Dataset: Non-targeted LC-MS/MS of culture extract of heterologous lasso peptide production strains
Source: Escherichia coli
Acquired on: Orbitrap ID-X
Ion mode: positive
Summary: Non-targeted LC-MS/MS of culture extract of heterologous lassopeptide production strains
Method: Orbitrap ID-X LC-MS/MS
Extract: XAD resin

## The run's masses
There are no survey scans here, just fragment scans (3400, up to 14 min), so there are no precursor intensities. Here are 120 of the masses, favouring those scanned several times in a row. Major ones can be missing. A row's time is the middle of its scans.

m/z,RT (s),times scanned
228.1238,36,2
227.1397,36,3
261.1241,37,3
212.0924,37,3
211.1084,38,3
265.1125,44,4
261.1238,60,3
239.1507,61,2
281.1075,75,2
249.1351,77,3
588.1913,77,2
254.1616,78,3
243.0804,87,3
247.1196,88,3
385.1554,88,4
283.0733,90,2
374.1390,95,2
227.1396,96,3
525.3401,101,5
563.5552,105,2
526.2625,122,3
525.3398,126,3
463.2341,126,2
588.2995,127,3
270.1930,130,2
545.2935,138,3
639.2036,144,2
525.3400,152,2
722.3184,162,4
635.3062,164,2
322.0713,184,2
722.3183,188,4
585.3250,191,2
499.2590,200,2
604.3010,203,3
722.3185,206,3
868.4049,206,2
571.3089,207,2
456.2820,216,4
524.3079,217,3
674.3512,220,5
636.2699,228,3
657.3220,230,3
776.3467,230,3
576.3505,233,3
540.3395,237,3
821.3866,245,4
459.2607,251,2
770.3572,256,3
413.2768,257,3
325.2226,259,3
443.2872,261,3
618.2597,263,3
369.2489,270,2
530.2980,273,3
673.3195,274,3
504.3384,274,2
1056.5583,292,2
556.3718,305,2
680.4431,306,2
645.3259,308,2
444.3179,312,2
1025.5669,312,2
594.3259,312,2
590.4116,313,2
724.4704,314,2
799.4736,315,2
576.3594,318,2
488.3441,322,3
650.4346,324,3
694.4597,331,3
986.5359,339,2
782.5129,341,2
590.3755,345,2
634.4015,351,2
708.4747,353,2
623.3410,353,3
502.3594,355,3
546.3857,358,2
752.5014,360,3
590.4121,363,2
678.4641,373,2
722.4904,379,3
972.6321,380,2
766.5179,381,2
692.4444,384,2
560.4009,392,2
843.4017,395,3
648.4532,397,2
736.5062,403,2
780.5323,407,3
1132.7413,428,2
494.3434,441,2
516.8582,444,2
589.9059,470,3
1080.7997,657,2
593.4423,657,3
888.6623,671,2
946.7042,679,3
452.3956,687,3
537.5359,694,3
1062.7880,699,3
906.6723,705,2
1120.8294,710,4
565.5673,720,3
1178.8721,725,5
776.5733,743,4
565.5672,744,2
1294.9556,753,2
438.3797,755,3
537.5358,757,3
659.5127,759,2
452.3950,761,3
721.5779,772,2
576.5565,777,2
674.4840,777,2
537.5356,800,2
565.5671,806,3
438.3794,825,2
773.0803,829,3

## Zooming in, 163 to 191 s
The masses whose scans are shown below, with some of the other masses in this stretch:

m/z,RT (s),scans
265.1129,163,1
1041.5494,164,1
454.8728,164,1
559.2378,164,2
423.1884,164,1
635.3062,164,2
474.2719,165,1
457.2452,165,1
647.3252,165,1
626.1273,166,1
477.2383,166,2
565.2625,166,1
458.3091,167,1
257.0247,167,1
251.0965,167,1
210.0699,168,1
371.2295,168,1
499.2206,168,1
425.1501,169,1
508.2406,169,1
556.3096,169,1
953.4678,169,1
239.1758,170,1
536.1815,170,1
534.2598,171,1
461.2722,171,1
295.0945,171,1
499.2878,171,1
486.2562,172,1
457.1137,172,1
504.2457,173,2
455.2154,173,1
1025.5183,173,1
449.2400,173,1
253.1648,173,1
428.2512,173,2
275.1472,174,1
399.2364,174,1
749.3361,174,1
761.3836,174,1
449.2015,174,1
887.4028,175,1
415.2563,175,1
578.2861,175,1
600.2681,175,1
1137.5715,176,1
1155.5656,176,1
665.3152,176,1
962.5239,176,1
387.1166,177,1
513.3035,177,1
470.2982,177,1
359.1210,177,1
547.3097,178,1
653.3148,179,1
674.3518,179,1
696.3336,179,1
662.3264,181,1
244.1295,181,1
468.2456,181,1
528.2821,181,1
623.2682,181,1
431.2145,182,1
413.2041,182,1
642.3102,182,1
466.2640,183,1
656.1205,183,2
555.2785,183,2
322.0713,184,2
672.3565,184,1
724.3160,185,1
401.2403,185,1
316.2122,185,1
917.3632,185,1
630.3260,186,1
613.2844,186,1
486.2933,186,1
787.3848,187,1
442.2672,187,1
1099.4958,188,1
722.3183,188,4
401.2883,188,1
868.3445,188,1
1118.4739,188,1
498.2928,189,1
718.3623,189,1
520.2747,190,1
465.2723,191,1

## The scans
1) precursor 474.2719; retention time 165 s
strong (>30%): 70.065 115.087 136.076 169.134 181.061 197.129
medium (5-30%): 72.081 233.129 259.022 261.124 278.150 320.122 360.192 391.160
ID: Likely formula C24H35N5O5 ([M+H]+, ion C24H36N5O5+). Confidence 0.96.
Ranked candidates for C24H35N5O5 [M+H]+:
CC(C)C(N)C(=O)N1CCCC1C(=O)NC(Cc1ccc(O)cc1)C(=O)N1CCCC1C(N)=O (in silico) (6%)
CC(C)C(NC(=O)C1CCCN1C(=O)C(N)Cc1ccc(O)cc1)C(=O)N1CCCC1C(N)=O (4%)
other (90%)
Annotated peaks:
360.192 = C19H26N3O4+ loss of C5H10N2O
278.150 = C14H20N3O3+ loss of C10H16N2O2
261.124 = C14H17N2O3+
233.129 = C13H17N2O2+
197.129 = C10H17N2O2+
181.061 = C8H9N2O3+
169.134 = C9H17N2O+
136.076 = C8H10NO+
115.087 = C5H11N2O+
72.081 = C4H10N+
70.065 = C4H8N+

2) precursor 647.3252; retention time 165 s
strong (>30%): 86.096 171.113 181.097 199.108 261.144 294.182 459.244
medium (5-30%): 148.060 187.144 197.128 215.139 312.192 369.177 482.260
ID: Likely formula C27H46N6O12 ([M+H]+, ion C27H47N6O12+). Confidence 0.95. Class: Polypeptides.
Annotated peaks:
312.192 = C15H26N3O4+
294.182 = C15H24N3O3+
261.144 = C11H21N2O5+
215.139 = C10H19N2O3+
199.108 = C9H15N2O3+
197.128 = C10H17N2O2+
187.144 = C9H19N2O2+
181.097 = C9H13N2O2+
171.113 = C8H15N2O2+
148.060 = C5H10NO4+
86.096 = C5H12N+

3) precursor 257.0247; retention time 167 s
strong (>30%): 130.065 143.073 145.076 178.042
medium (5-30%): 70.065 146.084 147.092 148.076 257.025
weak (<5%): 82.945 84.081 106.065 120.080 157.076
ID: Best ion formula, uncertain: C11H11Cl2N2O+. Confidence 0.84.
Annotated peaks:
257.025 = C11H11Cl2N2O+ (precursor)
178.042 = C10H9ClN+ loss of CH2ClNO
157.076 = C10H9N2+ loss of CH2Cl2O
148.076 = C9H10NO+ loss of C2HCl2N
147.092 = C9H11N2+ loss of C2Cl2O
145.076 = C9H9N2+ loss of C2H2Cl2O
143.073 = C10H9N+•
130.065 = C9H8N+ loss of C2H3Cl2NO
120.080 = C8H10N+ loss of C3HCl2NO
106.065 = C7H8N+ loss of C4H3Cl2NO
82.945 = CHCl2+ loss of C10H10N2O
70.065 = C4H8N+ loss of C7H3Cl2NO

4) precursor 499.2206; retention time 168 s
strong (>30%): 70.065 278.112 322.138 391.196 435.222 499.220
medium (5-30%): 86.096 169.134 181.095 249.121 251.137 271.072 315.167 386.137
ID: Likely formula C20H36N4O7S ([M+Na]+, ion C20H36N4NaO7S+). Confidence 0.91. Class: Polypeptides. This ion alone may not settle the call.
Annotated peaks:
499.220 = C20H36N4NaO7S+ (precursor)
435.222 = C19H32N4NaO6+ loss of CH4OS
322.138 = C13H21N3NaO5+ loss of C7H15NO2S
278.112 = C11H17N3NaO4+
251.137 = C11H20N2NaO3+
249.121 = C11H18N2NaO3+
181.095 = C7H14N2NaO2+
169.134 = C9H17N2O+
86.096 = C5H12N+
70.065 = C4H8N+

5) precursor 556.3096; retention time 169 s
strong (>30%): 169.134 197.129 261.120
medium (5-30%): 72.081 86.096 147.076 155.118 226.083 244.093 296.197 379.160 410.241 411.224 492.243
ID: Likely formula C24H41N7O8 ([M+H]+, ion C24H42N7O8+). Confidence 0.98.
Annotated peaks:
411.224 = C19H31N4O6+ loss of C5H11N3O2
296.197 = C15H26N3O3+
261.120 = C9H17N4O5+
226.083 = C9H12N3O4+
197.129 = C10H17N2O2+
169.134 = C9H17N2O+
155.118 = C8H15N2O+
147.076 = C5H11N2O3+
86.096 = C5H12N+
72.081 = C4H10N+

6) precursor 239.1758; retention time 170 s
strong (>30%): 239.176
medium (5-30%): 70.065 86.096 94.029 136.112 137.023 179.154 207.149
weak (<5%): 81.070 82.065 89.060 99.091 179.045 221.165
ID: Likely formula C13H22N2O2 ([M+H]+, ion C13H23N2O2+). Confidence 0.77.
Annotated peaks:
239.176 = C13H23N2O2+ (precursor)
221.165 = C13H21N2O+ loss of H2O
207.149 = C12H19N2O+ loss of CH4O
179.154 = C11H19N2+ loss of C2H4O2
136.112 = C9H14N+ loss of C4H9NO2
99.091 = C5H11N2+ loss of C8H12O2
94.029 = C5H4NO+ loss of C8H19NO
86.096 = C5H12N+ loss of C8H11NO2
82.065 = C5H8N+ loss of C8H15NO2
81.070 = C6H9+ loss of C7H14N2O2
70.065 = C4H8N+ loss of C9H15NO2

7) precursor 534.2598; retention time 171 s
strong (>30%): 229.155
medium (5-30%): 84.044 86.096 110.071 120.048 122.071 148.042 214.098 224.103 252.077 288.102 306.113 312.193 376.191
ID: Likely formula C22H39N5O8S ([M+H]+, ion C22H40N5O8S+). Confidence 0.97. Class: Polypeptides.
Annotated peaks:
312.193 = C15H26N3O4+
306.113 = C11H20N3O5S+
229.155 = C11H21N2O3+
224.103 = C10H14N3O3+
148.042 = C5H10NO2S+
122.071 = C6H8N3+
120.048 = C4H10NOS+
110.071 = C5H8N3+
86.096 = C5H12N+
84.044 = C4H6NO+

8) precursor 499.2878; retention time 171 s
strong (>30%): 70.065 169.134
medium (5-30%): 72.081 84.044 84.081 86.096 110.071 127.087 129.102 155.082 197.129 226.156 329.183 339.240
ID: Likely formula C22H38N6O7 ([M+H]+, ion C22H39N6O7+). Confidence 0.97. Class: Polypeptides.
Annotated peaks:
339.240 = C17H31N4O3+ loss of C5H8N2O4
329.183 = C14H25N4O5+ loss of C8H14N2O2
226.156 = C11H20N3O2+
197.129 = C10H17N2O2+
169.134 = C9H17N2O+
155.082 = C7H11N2O2+
129.102 = C6H13N2O+
127.087 = C6H11N2O+
110.071 = C5H8N3+
86.096 = C5H12N+
84.081 = C5H10N+
84.044 = C4H6NO+
72.081 = C4H10N+
70.065 = C4H8N+

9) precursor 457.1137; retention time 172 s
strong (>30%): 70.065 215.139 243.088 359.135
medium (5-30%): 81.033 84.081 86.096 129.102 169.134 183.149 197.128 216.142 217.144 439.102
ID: Tentatively flavin mononucleotide, Cc1cc2nc3c(O)nc(=O)nc-3n(CC(O)C(O)C(O)COP(=O)(O)O)c2cc1C or a related isomer (C17H21N4O9P, [M+H]+). Confidence 0.62. Class: Pteridines and derivatives.
Ranked candidates for C17H21N4O9P [M+H]+:
flavin mononucleotide, Cc1cc2nc3c(O)nc(=O)nc-3n(CC(O)C(O)C(O)COP(=O)(O)O)c2cc1C (24%)
Cc1cc2nc3c(=O)[nH]c(=O)nc-3n(CC(O)C(OP(=O)(O)O)C(O)CO)c2cc1C (5%)
Cc1cc2nc3c(=O)[nH]c(=O)nc-3n(CC(O)C(O)C(CO)OP(=O)(O)O)c2cc1C (5%)
other (66%)
Annotated peaks:
439.102 = C17H20N4O8P+ loss of H2O
359.135 = C17H19N4O5+ loss of H3PO4
243.088 = C12H11N4O2+
197.128 = C10H17N2O2+
169.134 = C9H17N2O+
129.102 = C6H13N2O+
86.096 = C5H12N+
84.081 = C5H10N+
81.033 = C5H5O+
70.065 = C4H8N+

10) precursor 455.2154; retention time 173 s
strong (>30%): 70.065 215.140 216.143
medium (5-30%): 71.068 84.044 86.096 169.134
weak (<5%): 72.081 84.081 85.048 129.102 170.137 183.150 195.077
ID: Composition C20H31N4O8+; not identified further. Confidence 0.98.
Annotated peaks:
215.140 = C10H19N2O3+
169.134 = C9H17N2O+
86.096 = C5H12N+
84.044 = C4H6NO+
70.065 = C4H8N+

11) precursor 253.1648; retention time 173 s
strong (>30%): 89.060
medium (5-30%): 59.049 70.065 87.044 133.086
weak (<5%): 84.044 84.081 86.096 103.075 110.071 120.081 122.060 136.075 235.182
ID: Likely formula C11H24O6 ([M+H]+, ion C11H25O6+). Confidence 0.95. Class: Organooxygen compounds.
Ranked candidates for C11H24O6 [M+H]+:
CC(CO)OCCOCCOCCOCCO (in silico) (11%)
other (89%)
Annotated peaks:
89.060 = C4H9O2+ loss of C7H16O4
87.044 = C4H7O2+
59.049 = C3H7O+ loss of C8H18O5

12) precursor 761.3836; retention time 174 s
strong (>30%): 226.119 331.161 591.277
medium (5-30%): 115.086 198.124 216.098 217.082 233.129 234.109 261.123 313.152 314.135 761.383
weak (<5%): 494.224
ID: Likely formula C35H52N8O11 ([M+H]+, ion C35H53N8O11+). Confidence 0.97.
Annotated peaks:
761.383 = C35H53N8O11+ (precursor)
591.277 = C27H39N6O9+ loss of C8H14N2O2
261.123 = C14H17N2O3+
234.109 = C8H16N3O5+
233.129 = C13H17N2O2+
226.119 = C10H16N3O3+
217.082 = C8H13N2O5+
216.098 = C8H14N3O4+
198.124 = C9H16N3O2+
115.086 = C5H11N2O+

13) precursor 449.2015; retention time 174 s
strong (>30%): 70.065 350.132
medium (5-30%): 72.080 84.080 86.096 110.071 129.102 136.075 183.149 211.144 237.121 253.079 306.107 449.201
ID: By mass alone: 110.071 C5H8N3+, 86.096 C5H12N+, 84.080 C5H10N+, 72.080 C4H10N+, 70.065 C4H8N+.

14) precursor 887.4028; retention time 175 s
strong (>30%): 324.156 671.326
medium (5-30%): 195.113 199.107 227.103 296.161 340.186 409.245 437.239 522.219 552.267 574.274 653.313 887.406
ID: Likely formula C37H58N8O17 ([M+H]+, ion C37H59N8O17+). Confidence 0.71.
Annotated peaks:
887.406 = C37H59N8O17+ (precursor)
340.186 = C16H26N3O5+
227.103 = C10H15N2O4+
199.107 = C9H15N2O3+
195.113 = C10H15N2O2+

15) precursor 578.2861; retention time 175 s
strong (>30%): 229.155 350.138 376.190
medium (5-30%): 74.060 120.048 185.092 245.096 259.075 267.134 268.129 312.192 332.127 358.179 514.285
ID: Best ion formula, uncertain: C24H44N5O9S+. Confidence 0.59.
Annotated peaks:
376.190 = C16H30N3O5S+
358.179 = C16H28N3O4S+
350.138 = C13H24N3O6S+
332.127 = C13H22N3O5S+
312.192 = C15H26N3O4+
268.129 = C12H18N3O4+
267.134 = C13H19N2O4+
229.155 = C11H21N2O3+
185.092 = C8H13N2O3+
120.048 = C4H10NOS+
74.060 = C3H8NO+

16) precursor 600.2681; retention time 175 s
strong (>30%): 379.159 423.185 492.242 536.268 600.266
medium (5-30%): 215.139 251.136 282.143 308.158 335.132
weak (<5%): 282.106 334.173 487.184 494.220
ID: Likely formula C24H43N5O9S ([M+Na]+, ion C24H43N5NaO9S+). This ion alone may not settle the call. Confidence 0.86.
Annotated peaks:
600.266 = C24H43N5NaO9S+ (precursor)
536.268 = C23H39N5NaO8+ loss of CH4OS
492.242 = C21H35N5NaO7+ loss of C3H8O2S
487.184 = C18H32N4NaO8S+ loss of C6H11NO
308.158 = C13H23N3NaO4+
282.143 = C11H21N3NaO4+
215.139 = C10H19N2O3+

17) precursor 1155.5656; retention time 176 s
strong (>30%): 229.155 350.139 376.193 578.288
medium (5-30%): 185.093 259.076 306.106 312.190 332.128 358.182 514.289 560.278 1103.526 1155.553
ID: Appears at about the same time as scan 16, and together they fit one molecule, C24H43N5O9S, as [M+Na]+ there and [2M+H]+ here. The ion is then C48H87N10O18S2+.
Annotated peaks:
1155.553 = C48H87N10O18S2+ (precursor)
229.155 = C11H21N2O3+

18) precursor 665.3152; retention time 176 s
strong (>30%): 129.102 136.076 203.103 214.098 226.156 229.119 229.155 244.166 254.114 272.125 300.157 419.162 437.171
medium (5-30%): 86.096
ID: Likely formula C30H44N6O11 ([M+H]+, ion C30H45N6O11+). A better scan would help confirm this. Confidence 0.90.
Ranked candidates for C30H44N6O11 [M+H]+:
CC(C)CC(N)C(=O)NC(CC(=O)O)C(=O)NC(C)C(=O)NC(Cc1ccc(O)cc1)C(=O)N1CCCC1C(=O)NC(CO)C(=O)O (in silico) (14%)
other (86%)
Annotated peaks:
272.125 = C11H18N3O5+
254.114 = C11H16N3O4+
244.166 = C11H22N3O3+
229.155 = C11H21N2O3+
226.156 = C11H20N3O2+
214.098 = C12H12N3O+
203.103 = C8H15N2O4+
136.076 = C8H10NO+
129.102 = C6H13N2O+
86.096 = C5H12N+

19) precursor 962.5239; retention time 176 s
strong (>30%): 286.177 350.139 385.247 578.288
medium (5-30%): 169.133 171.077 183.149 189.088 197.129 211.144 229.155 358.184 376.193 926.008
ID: By mass alone: 171.077 C7H11N2O3+.

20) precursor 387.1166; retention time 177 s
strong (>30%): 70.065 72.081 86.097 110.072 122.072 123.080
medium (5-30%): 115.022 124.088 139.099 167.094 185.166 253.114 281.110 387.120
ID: By mass alone: 86.097 C5H12N+, 72.081 C4H10N+, 70.065 C4H8N+.

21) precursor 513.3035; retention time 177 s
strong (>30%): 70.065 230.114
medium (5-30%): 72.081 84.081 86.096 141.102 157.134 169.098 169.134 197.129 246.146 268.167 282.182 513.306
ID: Best ion formula, uncertain: C23H41N6O7+. Confidence 0.56.
Annotated peaks:
513.306 = C23H41N6O7+ (precursor)
268.167 = C13H22N3O3+
246.146 = C10H20N3O4+
230.114 = C9H16N3O4+
197.129 = C10H17N2O2+
169.134 = C9H17N2O+
169.098 = C8H13N2O2+
157.134 = C8H17N2O+
141.102 = C7H13N2O+
86.096 = C5H12N+
84.081 = C5H10N+
72.081 = C4H10N+
70.065 = C4H8N+

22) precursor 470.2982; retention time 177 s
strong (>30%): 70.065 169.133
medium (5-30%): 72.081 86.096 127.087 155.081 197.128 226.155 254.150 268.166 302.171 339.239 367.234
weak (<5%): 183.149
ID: Best ion formula, uncertain: C22H40N5O6+. Confidence 0.72.
Annotated peaks:
367.234 = C18H31N4O4+ loss of C4H9NO2
339.239 = C17H31N4O3+ loss of C5H9NO3
302.171 = C13H24N3O5+ loss of C9H16N2O
268.166 = C13H22N3O3+
254.150 = C12H20N3O3+
226.155 = C11H20N3O2+
197.128 = C10H17N2O2+
183.149 = C10H19N2O+
169.133 = C9H17N2O+
155.081 = C7H11N2O2+
127.087 = C6H11N2O+
86.096 = C5H12N+
72.081 = C4H10N+
70.065 = C4H8N+

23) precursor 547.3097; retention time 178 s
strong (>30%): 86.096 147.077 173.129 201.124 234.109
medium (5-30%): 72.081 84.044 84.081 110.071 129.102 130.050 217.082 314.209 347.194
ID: Likely formula C23H42N6O9 ([M+H]+, ion C23H43N6O9+). Confidence 0.94.
Annotated peaks:
347.194 = C14H27N4O6+
314.209 = C15H28N3O4+
234.109 = C8H16N3O5+
217.082 = C8H13N2O5+
201.124 = C9H17N2O3+
173.129 = C8H17N2O2+
147.077 = C5H11N2O3+
130.050 = C5H8NO3+
129.102 = C6H13N2O+
110.071 = C5H8N3+
86.096 = C5H12N+
84.081 = C5H10N+
84.044 = C4H6NO+
72.081 = C4H10N+

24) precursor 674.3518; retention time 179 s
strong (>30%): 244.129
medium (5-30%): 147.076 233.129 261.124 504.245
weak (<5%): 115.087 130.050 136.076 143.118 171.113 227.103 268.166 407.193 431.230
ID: Tentatively CC(N)C(=O)NC(C(=O)N1CCCC1C(=O)NC(Cc1ccc(O)cc1)C(=O)N1CCCC1C(=O)NC(CCC(N)=O)C(=O)O)C(C)C or a related isomer (C32H47N7O9, [M+H]+). Confidence 0.52.
Annotated peaks:
504.245 = C24H34N5O7+ loss of C8H14N2O2
261.124 = C14H17N2O3+
244.129 = C10H18N3O4+
233.129 = C13H17N2O2+
227.103 = C10H15N2O4+
147.076 = C5H11N2O3+

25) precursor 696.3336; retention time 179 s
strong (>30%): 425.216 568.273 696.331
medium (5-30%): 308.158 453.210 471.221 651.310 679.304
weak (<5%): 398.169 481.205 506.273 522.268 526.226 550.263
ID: Comes out with scan 24, and together they fit one molecule, C32H47N7O9, as [M+H]+ there and [M+Na]+ here. So this ion is probably C32H47N7NaO9+.
Ranked candidates for C32H47N7O9 [M+Na]+:
CC(N)C(=O)NC(C(=O)N1CCCC1C(=O)NC(Cc1ccc(O)cc1)C(=O)N1CCCC1C(=O)NC(CCC(N)=O)C(=O)O)C(C)C (43%)
CC(=O)NCCCCC(N)C(=O)N1CCCC1C(=O)NC(Cc1ccc(O)cc1)C(=O)N1CCCC1C(=O)NC(CCC(N)=O)C(=O)O (in silico) (5%)
other (52%)
Annotated peaks:
696.331 = C32H47N7NaO9+ (precursor)
679.304 = C32H44N6NaO9+ loss of NH3
651.310 = C31H44N6NaO8+ loss of CH3NO
308.158 = C13H23N3NaO4+

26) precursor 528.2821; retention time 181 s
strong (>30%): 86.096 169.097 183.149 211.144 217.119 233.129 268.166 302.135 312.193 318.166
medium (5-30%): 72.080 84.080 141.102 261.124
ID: Best ion formula, uncertain: C27H38N5O6+. Confidence 0.81. Class: Carboxylic acids and derivatives.
Annotated peaks:
318.166 = C13H24N3O6+
312.193 = C15H26N3O4+
302.135 = C12H20N3O6+
268.166 = C13H22N3O3+
261.124 = C14H17N2O3+
233.129 = C13H17N2O2+
217.119 = C9H17N2O4+
211.144 = C11H19N2O2+
183.149 = C10H19N2O+
169.097 = C8H13N2O2+
141.102 = C7H13N2O+
86.096 = C5H12N+
84.080 = C5H10N+
72.080 = C4H10N+

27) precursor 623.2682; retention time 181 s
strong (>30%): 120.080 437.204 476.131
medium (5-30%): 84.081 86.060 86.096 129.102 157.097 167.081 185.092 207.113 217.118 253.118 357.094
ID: Likely formula C27H38N6O11 ([M+H]+, ion C27H39N6O11+). Confidence 0.92. Class: Polypeptides.
Annotated peaks:
476.131 = C21H22N3O10+ loss of C6H17N3O
437.204 = C20H29N4O7+ loss of C7H10N2O4
253.118 = C12H17N2O4+
217.118 = C9H17N2O4+
207.113 = C11H15N2O2+
185.092 = C8H13N2O3+
167.081 = C8H11N2O2+
157.097 = C7H13N2O2+
129.102 = C6H13N2O+
120.080 = C8H10N+
86.096 = C5H12N+
86.060 = C4H8NO+
84.081 = C5H10N+

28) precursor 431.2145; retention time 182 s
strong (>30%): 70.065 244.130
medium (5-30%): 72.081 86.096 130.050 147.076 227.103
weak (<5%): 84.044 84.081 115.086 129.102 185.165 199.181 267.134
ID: Composition C18H31N4O8+; not identified further. This ion alone may not settle the call. Confidence 0.91.
Annotated peaks:
267.134 = C13H19N2O4+ loss of C5H12N2O4
244.130 = C10H18N3O4+ loss of C8H13NO4
227.103 = C10H15N2O4+
199.181 = C11H23N2O+
147.076 = C5H11N2O3+
130.050 = C5H8NO3+
86.096 = C5H12N+
72.081 = C4H10N+
70.065 = C4H8N+

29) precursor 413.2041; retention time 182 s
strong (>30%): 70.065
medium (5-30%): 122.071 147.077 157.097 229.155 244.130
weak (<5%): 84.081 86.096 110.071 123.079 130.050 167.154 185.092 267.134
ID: Likely formula C18H28N4O7 ([M+H]+, ion C18H29N4O7+). Confidence 0.95.
Annotated peaks:
244.130 = C10H18N3O4+ loss of C8H11NO3
229.155 = C11H21N2O3+ loss of C7H8N2O4
157.097 = C7H13N2O2+
147.077 = C5H11N2O3+
122.071 = C6H8N3+
84.081 = C5H10N+
70.065 = C4H8N+

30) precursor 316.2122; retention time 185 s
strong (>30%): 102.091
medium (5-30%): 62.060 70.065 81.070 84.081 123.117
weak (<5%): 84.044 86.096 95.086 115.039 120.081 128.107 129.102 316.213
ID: Likely formula C16H29NO5 ([M+H]+, ion C16H30NO5+). Confidence 0.97. Class: Fatty Acyls.
Ranked candidates for C16H29NO5 [M+H]+:
COC(=O)CCC(=O)OCCN1C(C)(C)CC(O)CC1(C)C (10%)
CC1(C)CC(OC(=O)CCCC(=O)O)CC(C)(C)N1CCO (in silico) (4%)
COC(=O)CCC(=O)OC1CC(C)(C)N(CCO)C(C)(C)C1 (in silico) (4%)
other (82%)
Annotated peaks:
316.213 = C16H30NO5+ (precursor)
123.117 = C9H15+ loss of C7H15NO5
115.039 = C5H7O3+
102.091 = C5H12NO+
84.081 = C5H10N+
81.070 = C6H9+
70.065 = C4H8N+
62.060 = C2H8NO+

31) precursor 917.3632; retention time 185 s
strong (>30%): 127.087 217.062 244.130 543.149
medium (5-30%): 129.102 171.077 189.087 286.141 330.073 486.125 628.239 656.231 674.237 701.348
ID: By mass alone: 171.077 C7H11N2O3+, 129.102 C6H13N2O+, 127.087 C6H11N2O+.

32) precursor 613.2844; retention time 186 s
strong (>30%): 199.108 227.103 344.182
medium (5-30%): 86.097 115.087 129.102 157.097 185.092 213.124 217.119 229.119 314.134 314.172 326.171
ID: Likely formula C26H40N6O11 ([M+H]+, ion C26H41N6O11+). Confidence 0.95.
Ranked candidates for C26H40N6O11 [M+H]+:
CC(NC(=O)C1CCC(=O)N1)C(=O)NC(CO)C(=O)N1CCCC1C(=O)NC(CCC(=O)O)C(=O)NC(C(=O)O)C(C)C (in silico) (13%)
other (87%)
Annotated peaks:
344.182 = C15H26N3O6+
326.171 = C15H24N3O5+
314.134 = C13H20N3O6+
213.124 = C10H17N2O3+
199.108 = C9H15N2O3+
185.092 = C8H13N2O3+
157.097 = C7H13N2O2+
129.102 = C6H13N2O+
115.087 = C5H11N2O+
86.097 = C5H12N+

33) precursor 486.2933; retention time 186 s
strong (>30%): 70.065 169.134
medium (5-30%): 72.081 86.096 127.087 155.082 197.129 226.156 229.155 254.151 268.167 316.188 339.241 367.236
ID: Likely formula C22H39N5O7 ([M+H]+, ion C22H40N5O7+). Confidence 0.96. Class: Polypeptides.
Annotated peaks:
254.151 = C12H20N3O3+
229.155 = C11H21N2O3+
226.156 = C11H20N3O2+
197.129 = C10H17N2O2+
169.134 = C9H17N2O+
155.082 = C7H11N2O2+
127.087 = C6H11N2O+
86.096 = C5H12N+
72.081 = C4H10N+
70.065 = C4H8N+

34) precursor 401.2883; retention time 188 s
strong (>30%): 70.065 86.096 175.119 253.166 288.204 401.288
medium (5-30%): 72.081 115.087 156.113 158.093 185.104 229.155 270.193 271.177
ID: Composition C18H37N6O4+; not identified further. Confidence 1.00. Class: Polypeptides.
Annotated peaks:
401.288 = C18H37N6O4+ (precursor)
288.204 = C12H26N5O3+ loss of C6H11NO
271.177 = C12H23N4O3+ loss of C6H14N2O
270.193 = C12H24N5O2+ loss of C6H13NO2
253.166 = C12H21N4O2+ loss of C6H16N2O2
229.155 = C11H21N2O3+ loss of C7H16N4O
185.104 = C7H13N4O2+
175.119 = C6H15N4O2+
158.093 = C6H12N3O2+
156.113 = C7H14N3O+
115.087 = C5H11N2O+
86.096 = C5H12N+
72.081 = C4H10N+
70.065 = C4H8N+

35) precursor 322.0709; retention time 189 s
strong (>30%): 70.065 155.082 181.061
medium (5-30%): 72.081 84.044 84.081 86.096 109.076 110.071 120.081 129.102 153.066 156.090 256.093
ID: Candidate ion formulas, none certain: C10H16N3O7S+ 0.60. The first would be C10H15N3O7S as [M+H]+. Under C10H16N3O7S+: assigned product ions: 256.093 C10H14N3O5+, 181.061 C8H9N2O3+, 155.082 C7H11N2O2+, 153.066 C7H9N2O2+, 129.102 C6H13N2O+, 120.081 C8H10N+, 110.071 C5H8N3+, 109.076 C6H9N2+, 86.096 C5H12N+, 84.081 C5H10N+, 84.044 C4H6NO+, 72.081 C4H10N+, 70.065 C4H8N+.

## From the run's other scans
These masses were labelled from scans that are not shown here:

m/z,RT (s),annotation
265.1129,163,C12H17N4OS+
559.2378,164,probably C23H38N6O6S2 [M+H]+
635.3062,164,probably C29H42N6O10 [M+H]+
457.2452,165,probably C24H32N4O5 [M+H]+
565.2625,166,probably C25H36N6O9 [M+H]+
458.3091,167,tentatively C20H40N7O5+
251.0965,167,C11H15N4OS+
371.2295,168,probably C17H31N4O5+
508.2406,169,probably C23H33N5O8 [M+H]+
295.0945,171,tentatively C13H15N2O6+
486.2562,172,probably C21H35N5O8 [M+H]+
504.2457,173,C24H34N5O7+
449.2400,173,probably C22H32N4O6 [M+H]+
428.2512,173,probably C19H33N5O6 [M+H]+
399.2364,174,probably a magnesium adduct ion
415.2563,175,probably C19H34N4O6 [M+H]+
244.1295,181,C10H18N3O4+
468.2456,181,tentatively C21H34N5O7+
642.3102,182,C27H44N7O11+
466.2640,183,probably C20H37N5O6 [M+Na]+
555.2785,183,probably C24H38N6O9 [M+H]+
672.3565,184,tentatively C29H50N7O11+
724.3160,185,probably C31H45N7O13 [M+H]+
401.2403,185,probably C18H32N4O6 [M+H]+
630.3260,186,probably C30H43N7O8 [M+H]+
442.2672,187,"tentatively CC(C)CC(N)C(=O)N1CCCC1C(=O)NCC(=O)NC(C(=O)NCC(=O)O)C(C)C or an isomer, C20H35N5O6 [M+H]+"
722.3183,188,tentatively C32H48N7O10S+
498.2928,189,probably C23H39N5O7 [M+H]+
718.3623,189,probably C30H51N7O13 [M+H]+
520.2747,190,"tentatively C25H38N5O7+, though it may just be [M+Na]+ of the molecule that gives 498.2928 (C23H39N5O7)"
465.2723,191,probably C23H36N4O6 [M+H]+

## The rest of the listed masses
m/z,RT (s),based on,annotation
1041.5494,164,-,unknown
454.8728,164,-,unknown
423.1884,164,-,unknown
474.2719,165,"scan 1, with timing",probably [M+NH4]+ of the molecule that gives 457.2452 (C24H32N4O5)
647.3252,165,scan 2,probably C27H46N6O12 [M+H]+
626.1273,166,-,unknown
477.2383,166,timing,probably [M+H]+ of the molecule that gives 499.2206 (C20H36N4O7S)
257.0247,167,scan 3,tentatively C11H11Cl2N2O+
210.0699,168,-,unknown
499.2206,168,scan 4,probably C20H36N4O7S [M+Na]+
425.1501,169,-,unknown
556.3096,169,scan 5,probably C24H41N7O8 [M+H]+
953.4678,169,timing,probably [2M+H]+ of the molecule that gives 499.2206 (C20H36N4O7S)
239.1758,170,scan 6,probably C13H22N2O2 [M+H]+
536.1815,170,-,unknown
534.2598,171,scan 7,probably C22H39N5O8S [M+H]+
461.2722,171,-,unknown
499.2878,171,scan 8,probably C22H38N6O7 [M+H]+
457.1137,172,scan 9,"tentatively flavin mononucleotide or an isomer, C17H21N4O9P [M+H]+"
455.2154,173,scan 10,C20H31N4O8+
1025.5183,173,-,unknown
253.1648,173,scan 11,probably C11H24O6 [M+H]+
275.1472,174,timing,probably [M+Na]+ of the molecule that gives 253.1648 (C11H24O6)
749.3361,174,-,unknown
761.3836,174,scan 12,probably C35H52N8O11 [M+H]+
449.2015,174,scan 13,unknown
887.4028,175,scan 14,probably C37H58N8O17 [M+H]+
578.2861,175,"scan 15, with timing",probably [M+H]+ of the molecule that gives 600.2681 (C24H43N5O9S)
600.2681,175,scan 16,probably C24H43N5O9S [M+Na]+
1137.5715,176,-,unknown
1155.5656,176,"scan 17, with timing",probably [2M+H]+ of the molecule that gives 600.2681 (C24H43N5O9S)
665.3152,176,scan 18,probably C30H44N6O11 [M+H]+
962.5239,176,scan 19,unknown
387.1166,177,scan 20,unknown
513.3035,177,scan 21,tentatively C23H41N6O7+
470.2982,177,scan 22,tentatively C22H40N5O6+
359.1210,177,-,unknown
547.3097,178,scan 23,probably C23H42N6O9 [M+H]+
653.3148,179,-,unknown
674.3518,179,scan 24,"tentatively CC(N)C(=O)NC(C(=O)N1CCCC1C(=O)NC(Cc1ccc(O)cc1)C(=O)N1CCCC1C(=O)NC(CCC(N)=O)C(=O)O)C(C)C or an isomer, C32H47N7O9 [M+H]+"
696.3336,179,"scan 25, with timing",probably [M+Na]+ of the molecule that gives 674.3518 (C32H47N7O9)
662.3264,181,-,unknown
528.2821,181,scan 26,tentatively C27H38N5O6+
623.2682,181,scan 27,probably C27H38N6O11 [M+H]+
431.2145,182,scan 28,probably C18H31N4O8+
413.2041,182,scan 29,probably C18H28N4O7 [M+H]+
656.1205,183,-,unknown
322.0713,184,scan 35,unknown
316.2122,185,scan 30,probably C16H29NO5 [M+H]+
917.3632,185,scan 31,unknown
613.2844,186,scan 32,probably C26H40N6O11 [M+H]+
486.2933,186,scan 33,probably C22H39N5O7 [M+H]+
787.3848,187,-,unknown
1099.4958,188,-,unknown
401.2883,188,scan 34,C18H37N6O4+
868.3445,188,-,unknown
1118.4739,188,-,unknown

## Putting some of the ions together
- At 165 s, 2 masses probably come from one molecule, C24H32N4O5: 457.2452 [M+H]+ and 474.2719 [M+NH4]+.
- At 168 s, 3 masses probably come from one molecule, C20H36N4O7S: 499.2206 [M+Na]+, 477.2383 [M+H]+ and 953.4678 [2M+H]+.
- At 173 s, 2 masses probably come from one molecule, C11H24O6: 253.1648 [M+H]+ and 275.1472 [M+Na]+.
- At 175 s, 3 masses probably come from one molecule, C24H43N5O9S: 600.2681 [M+Na]+, 578.2861 [M+H]+ and 1155.5656 [2M+H]+.
- At 179 s, 2 masses probably come from one molecule, tentatively CC(N)C(=O)NC(C(=O)N1CCCC1C(=O)NC(Cc1ccc(O)cc1)C(=O)N1CCCC1C(=O)NC(CCC(N)=O)C(=O)O)C(C)C or an isomer (C32H47N7O9): 674.3518 [M+H]+ and 696.3336 [M+Na]+.